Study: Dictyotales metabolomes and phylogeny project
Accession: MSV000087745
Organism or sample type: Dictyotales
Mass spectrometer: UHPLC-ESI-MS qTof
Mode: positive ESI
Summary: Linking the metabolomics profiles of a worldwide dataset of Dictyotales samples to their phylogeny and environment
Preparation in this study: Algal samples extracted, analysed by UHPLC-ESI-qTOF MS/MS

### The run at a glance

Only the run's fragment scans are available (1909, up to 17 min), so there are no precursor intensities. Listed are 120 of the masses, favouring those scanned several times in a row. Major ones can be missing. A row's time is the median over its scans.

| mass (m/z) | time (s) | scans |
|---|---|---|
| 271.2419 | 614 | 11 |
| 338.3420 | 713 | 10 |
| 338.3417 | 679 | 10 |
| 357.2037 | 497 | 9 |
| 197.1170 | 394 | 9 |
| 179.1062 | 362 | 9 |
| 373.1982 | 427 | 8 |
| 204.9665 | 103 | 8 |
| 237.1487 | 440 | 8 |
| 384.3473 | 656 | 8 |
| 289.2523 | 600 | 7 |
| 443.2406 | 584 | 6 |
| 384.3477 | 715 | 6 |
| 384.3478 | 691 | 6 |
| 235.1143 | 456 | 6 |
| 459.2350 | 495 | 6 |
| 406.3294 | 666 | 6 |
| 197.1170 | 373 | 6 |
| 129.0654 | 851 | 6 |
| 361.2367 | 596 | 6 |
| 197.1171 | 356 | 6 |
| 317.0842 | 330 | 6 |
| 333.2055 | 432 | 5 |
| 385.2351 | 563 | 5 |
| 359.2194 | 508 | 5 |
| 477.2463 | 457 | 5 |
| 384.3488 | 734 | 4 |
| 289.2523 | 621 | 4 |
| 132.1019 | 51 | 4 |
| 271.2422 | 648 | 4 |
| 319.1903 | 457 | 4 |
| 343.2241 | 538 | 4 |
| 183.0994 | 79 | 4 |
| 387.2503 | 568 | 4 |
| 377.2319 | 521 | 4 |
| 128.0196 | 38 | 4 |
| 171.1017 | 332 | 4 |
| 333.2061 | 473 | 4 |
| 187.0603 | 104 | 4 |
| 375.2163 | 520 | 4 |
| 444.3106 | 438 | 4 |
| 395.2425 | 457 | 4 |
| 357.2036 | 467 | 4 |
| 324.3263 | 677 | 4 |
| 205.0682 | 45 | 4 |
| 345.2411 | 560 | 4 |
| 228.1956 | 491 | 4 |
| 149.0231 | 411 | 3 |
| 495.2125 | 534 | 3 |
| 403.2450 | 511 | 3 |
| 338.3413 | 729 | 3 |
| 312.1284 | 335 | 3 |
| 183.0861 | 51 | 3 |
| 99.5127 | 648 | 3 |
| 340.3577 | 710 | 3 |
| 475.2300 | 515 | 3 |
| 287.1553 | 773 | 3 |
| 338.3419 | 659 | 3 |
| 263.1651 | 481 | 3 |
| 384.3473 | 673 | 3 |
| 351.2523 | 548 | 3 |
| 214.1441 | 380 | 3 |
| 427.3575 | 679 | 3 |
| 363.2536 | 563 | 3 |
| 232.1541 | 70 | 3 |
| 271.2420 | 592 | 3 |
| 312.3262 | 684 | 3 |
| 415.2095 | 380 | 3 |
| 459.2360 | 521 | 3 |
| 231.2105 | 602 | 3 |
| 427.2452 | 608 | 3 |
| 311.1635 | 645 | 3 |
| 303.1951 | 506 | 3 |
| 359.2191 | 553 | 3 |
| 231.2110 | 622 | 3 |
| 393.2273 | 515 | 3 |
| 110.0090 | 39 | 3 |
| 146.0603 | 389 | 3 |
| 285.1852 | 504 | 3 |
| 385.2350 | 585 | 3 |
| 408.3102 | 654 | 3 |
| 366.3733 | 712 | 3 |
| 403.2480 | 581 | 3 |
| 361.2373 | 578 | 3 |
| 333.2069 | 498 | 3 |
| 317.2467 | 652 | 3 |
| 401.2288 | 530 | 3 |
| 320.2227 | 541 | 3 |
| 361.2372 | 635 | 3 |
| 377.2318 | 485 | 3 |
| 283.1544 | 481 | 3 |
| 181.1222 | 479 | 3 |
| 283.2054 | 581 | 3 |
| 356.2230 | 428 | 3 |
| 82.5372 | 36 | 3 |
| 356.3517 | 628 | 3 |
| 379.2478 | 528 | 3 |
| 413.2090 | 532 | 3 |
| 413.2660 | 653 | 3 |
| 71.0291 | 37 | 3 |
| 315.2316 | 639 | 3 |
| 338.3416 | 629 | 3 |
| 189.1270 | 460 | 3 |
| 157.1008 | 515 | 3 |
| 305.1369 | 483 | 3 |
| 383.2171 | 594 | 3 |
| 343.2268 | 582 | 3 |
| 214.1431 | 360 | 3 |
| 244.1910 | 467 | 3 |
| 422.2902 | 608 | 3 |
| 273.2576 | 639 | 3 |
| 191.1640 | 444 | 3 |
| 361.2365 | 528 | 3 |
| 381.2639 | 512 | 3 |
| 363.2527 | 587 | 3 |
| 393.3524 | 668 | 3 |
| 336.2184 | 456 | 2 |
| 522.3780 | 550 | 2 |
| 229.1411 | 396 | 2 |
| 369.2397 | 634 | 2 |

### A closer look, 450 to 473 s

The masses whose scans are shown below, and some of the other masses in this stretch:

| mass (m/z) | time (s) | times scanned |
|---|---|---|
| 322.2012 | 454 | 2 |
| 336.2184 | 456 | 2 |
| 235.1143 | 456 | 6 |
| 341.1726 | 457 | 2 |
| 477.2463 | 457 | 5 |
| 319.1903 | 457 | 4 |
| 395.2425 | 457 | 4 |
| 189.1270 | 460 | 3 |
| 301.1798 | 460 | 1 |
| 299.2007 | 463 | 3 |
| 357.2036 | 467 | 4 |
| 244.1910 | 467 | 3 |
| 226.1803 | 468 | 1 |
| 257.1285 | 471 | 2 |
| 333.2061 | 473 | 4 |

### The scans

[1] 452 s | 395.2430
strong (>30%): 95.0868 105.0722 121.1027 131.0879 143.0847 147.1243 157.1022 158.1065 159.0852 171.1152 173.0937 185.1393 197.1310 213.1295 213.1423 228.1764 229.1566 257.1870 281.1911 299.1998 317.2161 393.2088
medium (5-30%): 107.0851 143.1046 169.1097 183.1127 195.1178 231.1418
Ion formula probably C22H35O6+. Some main peaks are unassigned, so the spectrum may be mixed.

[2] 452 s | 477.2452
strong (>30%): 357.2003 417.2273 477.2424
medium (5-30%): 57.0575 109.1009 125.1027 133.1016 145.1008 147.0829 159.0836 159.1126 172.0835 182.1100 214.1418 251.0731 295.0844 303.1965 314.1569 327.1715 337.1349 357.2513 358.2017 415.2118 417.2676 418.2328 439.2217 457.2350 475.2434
Low-mass fragments fit 145.1008 C11H13+, 133.1016 C10H13+, 109.1009 C8H13+.

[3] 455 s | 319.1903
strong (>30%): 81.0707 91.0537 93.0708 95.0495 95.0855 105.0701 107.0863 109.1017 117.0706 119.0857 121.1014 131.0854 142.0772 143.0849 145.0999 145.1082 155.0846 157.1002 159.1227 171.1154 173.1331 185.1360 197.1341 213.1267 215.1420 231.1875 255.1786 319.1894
Composition C19H27O4+; not identified further. Confidence 0.99.
Fragment ions: 81.0707 = C6H9+; 91.0537 = C7H7+; 93.0708 = C7H9+; 95.0495 = C6H7O+; 95.0855 = C7H11+; 105.0701 = C8H9+; 107.0863 = C8H11+; 109.1017 = C8H13+; 117.0706 = C9H9+; 119.0857 = C9H11+; 121.1014 = C9H13+; 131.0854 = C10H11+; 142.0772 = C11H10+•; 143.0849 = C11H11+; 155.0846 = C12H11+; 157.1002 = C12H13+; 173.1331 = C13H17+; 213.1267 = C15H17O+; 215.1420 = C15H19O+; 319.1894 = precursor

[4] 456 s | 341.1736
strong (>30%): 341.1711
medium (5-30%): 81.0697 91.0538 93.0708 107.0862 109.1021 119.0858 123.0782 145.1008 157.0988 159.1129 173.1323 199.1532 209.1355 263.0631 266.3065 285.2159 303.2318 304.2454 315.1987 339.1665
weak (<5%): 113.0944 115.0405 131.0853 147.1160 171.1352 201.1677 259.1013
Composition C19H26NaO4+; not identified further. This ion alone may not settle the call.

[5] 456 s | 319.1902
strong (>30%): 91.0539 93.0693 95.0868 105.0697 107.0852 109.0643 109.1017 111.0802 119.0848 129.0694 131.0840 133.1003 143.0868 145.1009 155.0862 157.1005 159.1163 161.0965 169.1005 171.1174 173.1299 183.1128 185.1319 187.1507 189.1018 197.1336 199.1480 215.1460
Composition C19H27O4+; not identified further. Confidence 0.98.
Fragment ions: 91.0539 = C7H7+; 93.0693 = C7H9+; 105.0697 = C8H9+; 107.0852 = C8H11+; 109.0643 = C7H9O+; 109.1017 = C8H13+; 111.0802 = C7H11O+; 119.0848 = C9H11+; 129.0694 = C10H9+; 133.1003 = C10H13+; 145.1009 = C11H13+; 155.0862 = C12H11+; 157.1005 = C12H13+; 159.1163 = C12H15+; 161.0965 = C11H13O+; 169.1005 = C13H13+; 171.1174 = C13H15+; 185.1319 = C14H17+; 199.1480 = C15H19+

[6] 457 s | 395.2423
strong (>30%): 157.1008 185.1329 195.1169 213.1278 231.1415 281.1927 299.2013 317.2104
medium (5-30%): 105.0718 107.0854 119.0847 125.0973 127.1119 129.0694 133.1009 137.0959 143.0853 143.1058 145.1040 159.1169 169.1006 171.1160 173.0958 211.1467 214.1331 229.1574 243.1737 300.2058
C22H35O6+; most likely C22H34O6 as [M+H]+. No structure assigned. Confidence 0.82.
Fragment ions: 107.0854 = C8H11+; 119.0847 = C9H11+; 127.1119 = C8H15O+; 129.0694 = C10H9+; 133.1009 = C10H13+; 137.0959 = C9H13O+; 143.0853 = C11H11+; 143.1058 = C8H15O2+; 157.1008 = C12H13+; 159.1169 = C12H15+; 169.1006 = C13H13+; 171.1160 = C13H15+; 173.0958 = C12H13O+; 185.1329 = C14H17+; 195.1169 = C15H15+; 213.1278 = C15H17O+; 229.1574 = C16H21O+; 243.1737 = C17H23O+; 299.2013 = C20H27O2+; 317.2104 = C20H29O3+

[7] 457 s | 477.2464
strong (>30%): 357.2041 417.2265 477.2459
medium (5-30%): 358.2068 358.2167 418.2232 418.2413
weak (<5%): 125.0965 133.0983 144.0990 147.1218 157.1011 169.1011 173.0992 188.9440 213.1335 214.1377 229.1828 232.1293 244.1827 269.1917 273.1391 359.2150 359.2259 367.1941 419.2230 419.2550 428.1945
Ion formula probably C24H38NaO8+. This scan alone may not settle the call. Confidence 0.76.

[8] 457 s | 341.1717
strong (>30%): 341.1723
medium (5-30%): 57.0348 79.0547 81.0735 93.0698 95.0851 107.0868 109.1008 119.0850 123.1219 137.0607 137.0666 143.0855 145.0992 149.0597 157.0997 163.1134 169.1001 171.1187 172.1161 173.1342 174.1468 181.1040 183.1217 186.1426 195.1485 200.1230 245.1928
C19H26NaO4+; most likely C19H26O4 as [M+Na]+. No structure assigned.

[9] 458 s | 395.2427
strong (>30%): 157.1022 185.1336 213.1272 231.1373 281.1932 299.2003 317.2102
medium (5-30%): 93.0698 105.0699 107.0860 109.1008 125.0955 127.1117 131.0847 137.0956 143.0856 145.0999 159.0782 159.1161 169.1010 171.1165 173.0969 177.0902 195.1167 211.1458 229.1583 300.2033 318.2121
C22H35O6+; most likely C22H34O6 as [M+H]+. No structure assigned. Confidence 0.82.
Fragment ions: 93.0698 = C7H9+; 105.0699 = C8H9+; 107.0860 = C8H11+; 109.1008 = C8H13+; 125.0955 = C8H13O+; 127.1117 = C8H15O+; 131.0847 = C10H11+; 137.0956 = C9H13O+; 143.0856 = C11H11+; 159.1161 = C12H15+; 169.1010 = C13H13+; 171.1165 = C13H15+; 173.0969 = C12H13O+; 177.0902 = C11H13O2+; 195.1167 = C15H15+; 213.1272 = C15H17O+; 229.1583 = C16H21O+; 231.1373 = C15H19O2+; 299.2003 = C20H27O2+; 317.2102 = C20H29O3+

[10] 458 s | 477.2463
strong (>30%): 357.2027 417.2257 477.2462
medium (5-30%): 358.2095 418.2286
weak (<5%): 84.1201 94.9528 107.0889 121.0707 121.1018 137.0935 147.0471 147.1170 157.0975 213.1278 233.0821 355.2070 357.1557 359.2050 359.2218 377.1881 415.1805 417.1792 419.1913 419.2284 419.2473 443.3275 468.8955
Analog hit: Grayanotoxin I | CC(=O)OC1C2CCC3C(C)(O)C4CC(O)C(C)(C)C4(O)C(O)CC13CC2(C)O | [M+Na]+ | delta +42.0106 | +C2H2O. Formula C24H38O8, [M+Na]+. Suggests an acetyl group added. Treat the relationship as a lead only.
Fragment ions: 121.1018 = C9H13+; 137.0935 = C7H14NaO+; 213.1278 = C15H17O+; 357.2027 = C20H30NaO4+; 358.2095 = C20H31NaO4+•; 417.2257 = C22H34NaO6+; 477.2462 = precursor

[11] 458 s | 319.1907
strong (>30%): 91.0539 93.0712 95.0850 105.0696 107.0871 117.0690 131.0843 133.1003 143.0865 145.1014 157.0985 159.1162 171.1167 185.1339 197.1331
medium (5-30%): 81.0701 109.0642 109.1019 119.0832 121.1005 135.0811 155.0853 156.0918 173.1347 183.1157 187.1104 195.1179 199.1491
Comes out with scan 8, and the two masses fit one molecule, C19H26O4, as [M+Na]+ there and [M+H]+ here. The ion is then C19H27O4+.
Fragment ions: 81.0701 = C6H9+; 91.0539 = C7H7+; 95.0850 = C7H11+; 105.0696 = C8H9+; 109.0642 = C7H9O+; 109.1019 = C8H13+; 117.0690 = C9H9+; 121.1005 = C9H13+; 133.1003 = C10H13+; 135.0811 = C9H11O+; 145.1014 = C11H13+; 155.0853 = C12H11+; 159.1162 = C12H15+; 171.1167 = C13H15+; 197.1331 = C15H17+; 199.1491 = C15H19+

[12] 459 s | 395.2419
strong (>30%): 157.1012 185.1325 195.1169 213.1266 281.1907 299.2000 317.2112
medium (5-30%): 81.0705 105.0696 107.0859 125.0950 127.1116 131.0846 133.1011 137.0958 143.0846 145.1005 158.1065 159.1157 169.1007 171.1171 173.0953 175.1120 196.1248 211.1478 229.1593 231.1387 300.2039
C22H35O6+; most likely C22H34O6 as [M+H]+. No structure assigned. Confidence 0.82.
Fragment ions: 81.0705 = C6H9+; 105.0696 = C8H9+; 107.0859 = C8H11+; 127.1116 = C8H15O+; 131.0846 = C10H11+; 133.1011 = C10H13+; 137.0958 = C9H13O+; 143.0846 = C11H11+; 145.1005 = C11H13+; 157.1012 = C12H13+; 169.1007 = C13H13+; 171.1171 = C13H15+; 173.0953 = C12H13O+; 175.1120 = C12H15O+; 185.1325 = C14H17+; 195.1169 = C15H15+; 196.1248 = C15H16+•; 211.1478 = C16H19+; 213.1266 = C15H17O+; 229.1593 = C16H21O+; 231.1387 = C15H19O2+; 281.1907 = C20H25O+; 299.2000 = C20H27O2+; 317.2112 = C20H29O3+

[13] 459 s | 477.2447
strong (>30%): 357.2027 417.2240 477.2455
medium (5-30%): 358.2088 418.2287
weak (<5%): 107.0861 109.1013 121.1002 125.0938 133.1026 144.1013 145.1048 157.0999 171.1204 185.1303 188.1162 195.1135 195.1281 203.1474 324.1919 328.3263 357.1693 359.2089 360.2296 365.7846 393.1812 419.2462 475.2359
Level 3: related to the [M+Na]+ ion of Grayanotoxin I, CC(=O)OC1C2CCC3C(C)(O)C4CC(O)C(C)(C)C4(O)C(O)CC13CC2(C)O, with +C2H2O (+42.0106 Da). So [M+Na]+ of C24H38O8. Reads as an acetyl group added. Treat the relationship as a lead only.
Fragment ions: 107.0861 = C8H11+; 109.1013 = C8H13+; 121.1002 = C9H13+; 357.2027 = C20H30NaO4+; 417.2240 = C22H34NaO6+; 477.2455 = precursor

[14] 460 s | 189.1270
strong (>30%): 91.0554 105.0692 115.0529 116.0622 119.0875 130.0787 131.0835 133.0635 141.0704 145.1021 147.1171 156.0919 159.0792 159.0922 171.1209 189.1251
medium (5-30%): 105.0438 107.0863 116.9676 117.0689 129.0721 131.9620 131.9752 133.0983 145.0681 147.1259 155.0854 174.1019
Neutral losses: C2H2O to 147.1171, C4H8 to 133.0635. Low-mass fragments fit 174.1019 C10H12N3+, 147.1171 C11H15+, 145.1021 C11H13+, 117.0689 C9H9+, 107.0863 C8H11+, 105.0692 C8H9+.

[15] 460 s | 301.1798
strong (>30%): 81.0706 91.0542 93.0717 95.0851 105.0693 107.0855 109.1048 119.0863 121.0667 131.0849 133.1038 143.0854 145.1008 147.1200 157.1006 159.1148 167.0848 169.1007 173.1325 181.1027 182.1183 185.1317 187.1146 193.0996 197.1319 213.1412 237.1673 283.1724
Composition C19H25O3+; not identified further. Confidence 0.98.
Fragment ions: 81.0706 = C6H9+; 91.0542 = C7H7+; 95.0851 = C7H11+; 105.0693 = C8H9+; 107.0855 = C8H11+; 119.0863 = C9H11+; 131.0849 = C10H11+; 143.0854 = C11H11+; 145.1008 = C11H13+; 157.1006 = C12H13+; 167.0848 = C13H11+; 169.1007 = C13H13+; 173.1325 = C13H17+; 185.1317 = C14H17+; 197.1319 = C15H17+

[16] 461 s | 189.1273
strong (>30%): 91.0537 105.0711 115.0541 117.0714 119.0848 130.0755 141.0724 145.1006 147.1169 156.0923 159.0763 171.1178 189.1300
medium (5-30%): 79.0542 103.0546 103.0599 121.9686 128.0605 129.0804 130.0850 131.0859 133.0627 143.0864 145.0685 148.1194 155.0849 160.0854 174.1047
Composition C13H17O+; not identified further.

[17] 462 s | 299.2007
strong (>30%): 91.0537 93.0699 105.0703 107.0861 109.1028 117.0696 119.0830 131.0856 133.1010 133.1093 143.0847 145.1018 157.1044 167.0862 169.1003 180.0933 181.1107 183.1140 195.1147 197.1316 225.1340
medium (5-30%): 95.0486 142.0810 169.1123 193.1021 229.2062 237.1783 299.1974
Composition C20H27O2+; not identified further. Confidence 0.97.
Fragment ions: 91.0537 = C7H7+; 93.0699 = C7H9+; 95.0486 = C6H7O+; 105.0703 = C8H9+; 107.0861 = C8H11+; 117.0696 = C9H9+; 131.0856 = C10H11+; 133.1010 = C10H13+; 143.0847 = C11H11+; 145.1018 = C11H13+; 167.0862 = C13H11+; 169.1003 = C13H13+; 180.0933 = C14H12+•; 197.1316 = C15H17+; 299.1974 = precursor

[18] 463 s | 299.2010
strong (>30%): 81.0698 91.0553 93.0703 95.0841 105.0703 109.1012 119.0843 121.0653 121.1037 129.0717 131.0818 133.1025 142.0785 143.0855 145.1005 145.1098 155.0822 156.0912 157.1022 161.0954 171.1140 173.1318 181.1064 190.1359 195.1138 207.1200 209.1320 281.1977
Composition C20H27O2+; not identified further.

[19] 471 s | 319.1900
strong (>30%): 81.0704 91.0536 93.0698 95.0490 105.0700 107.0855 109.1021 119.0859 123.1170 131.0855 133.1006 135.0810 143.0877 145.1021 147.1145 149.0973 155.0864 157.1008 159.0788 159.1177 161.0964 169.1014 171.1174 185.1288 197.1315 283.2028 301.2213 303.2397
This mass peaks at the same time as that of scan 8, and together they fit one molecule, C19H26O4, as [M+Na]+ there and [M+H]+ here. So this ion is probably C19H27O4+.
Fragment ions: 81.0704 = C6H9+; 91.0536 = C7H7+; 93.0698 = C7H9+; 95.0490 = C6H7O+; 105.0700 = C8H9+; 107.0855 = C8H11+; 109.1021 = C8H13+; 119.0859 = C9H11+; 123.1170 = C9H15+; 131.0855 = C10H11+; 133.1006 = C10H13+; 135.0810 = C9H11O+; 145.1021 = C11H13+; 155.0864 = C12H11+; 157.1008 = C12H13+; 159.1177 = C12H15+; 161.0964 = C11H13O+; 169.1014 = C13H13+; 171.1174 = C13H15+; 197.1315 = C15H17+

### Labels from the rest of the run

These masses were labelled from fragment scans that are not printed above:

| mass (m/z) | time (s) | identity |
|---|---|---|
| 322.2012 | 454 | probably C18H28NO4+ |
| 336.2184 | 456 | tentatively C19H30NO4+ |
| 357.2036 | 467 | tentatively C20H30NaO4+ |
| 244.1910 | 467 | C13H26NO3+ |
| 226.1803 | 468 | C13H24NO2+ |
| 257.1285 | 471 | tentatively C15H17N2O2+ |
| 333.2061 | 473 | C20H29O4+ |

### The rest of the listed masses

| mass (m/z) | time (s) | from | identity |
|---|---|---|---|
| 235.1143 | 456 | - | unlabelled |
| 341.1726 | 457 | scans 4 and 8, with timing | probably [M+Na]+ of the molecule that gives 319.1903 (C19H26O4) |
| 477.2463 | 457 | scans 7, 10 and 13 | probably C24H38O8 [M+Na]+ |
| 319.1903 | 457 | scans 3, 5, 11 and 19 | probably C19H26O4 [M+H]+ |
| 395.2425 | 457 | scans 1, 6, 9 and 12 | probably C22H34O6 [M+H]+ |
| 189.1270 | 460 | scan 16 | probably C13H17O+ |
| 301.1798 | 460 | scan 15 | C19H25O3+ |
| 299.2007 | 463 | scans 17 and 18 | C20H27O2+ |

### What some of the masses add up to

- At 457 s, 2 masses probably come from one molecule, C19H26O4: 319.1903 [M+H]+ and 341.1726 [M+Na]+.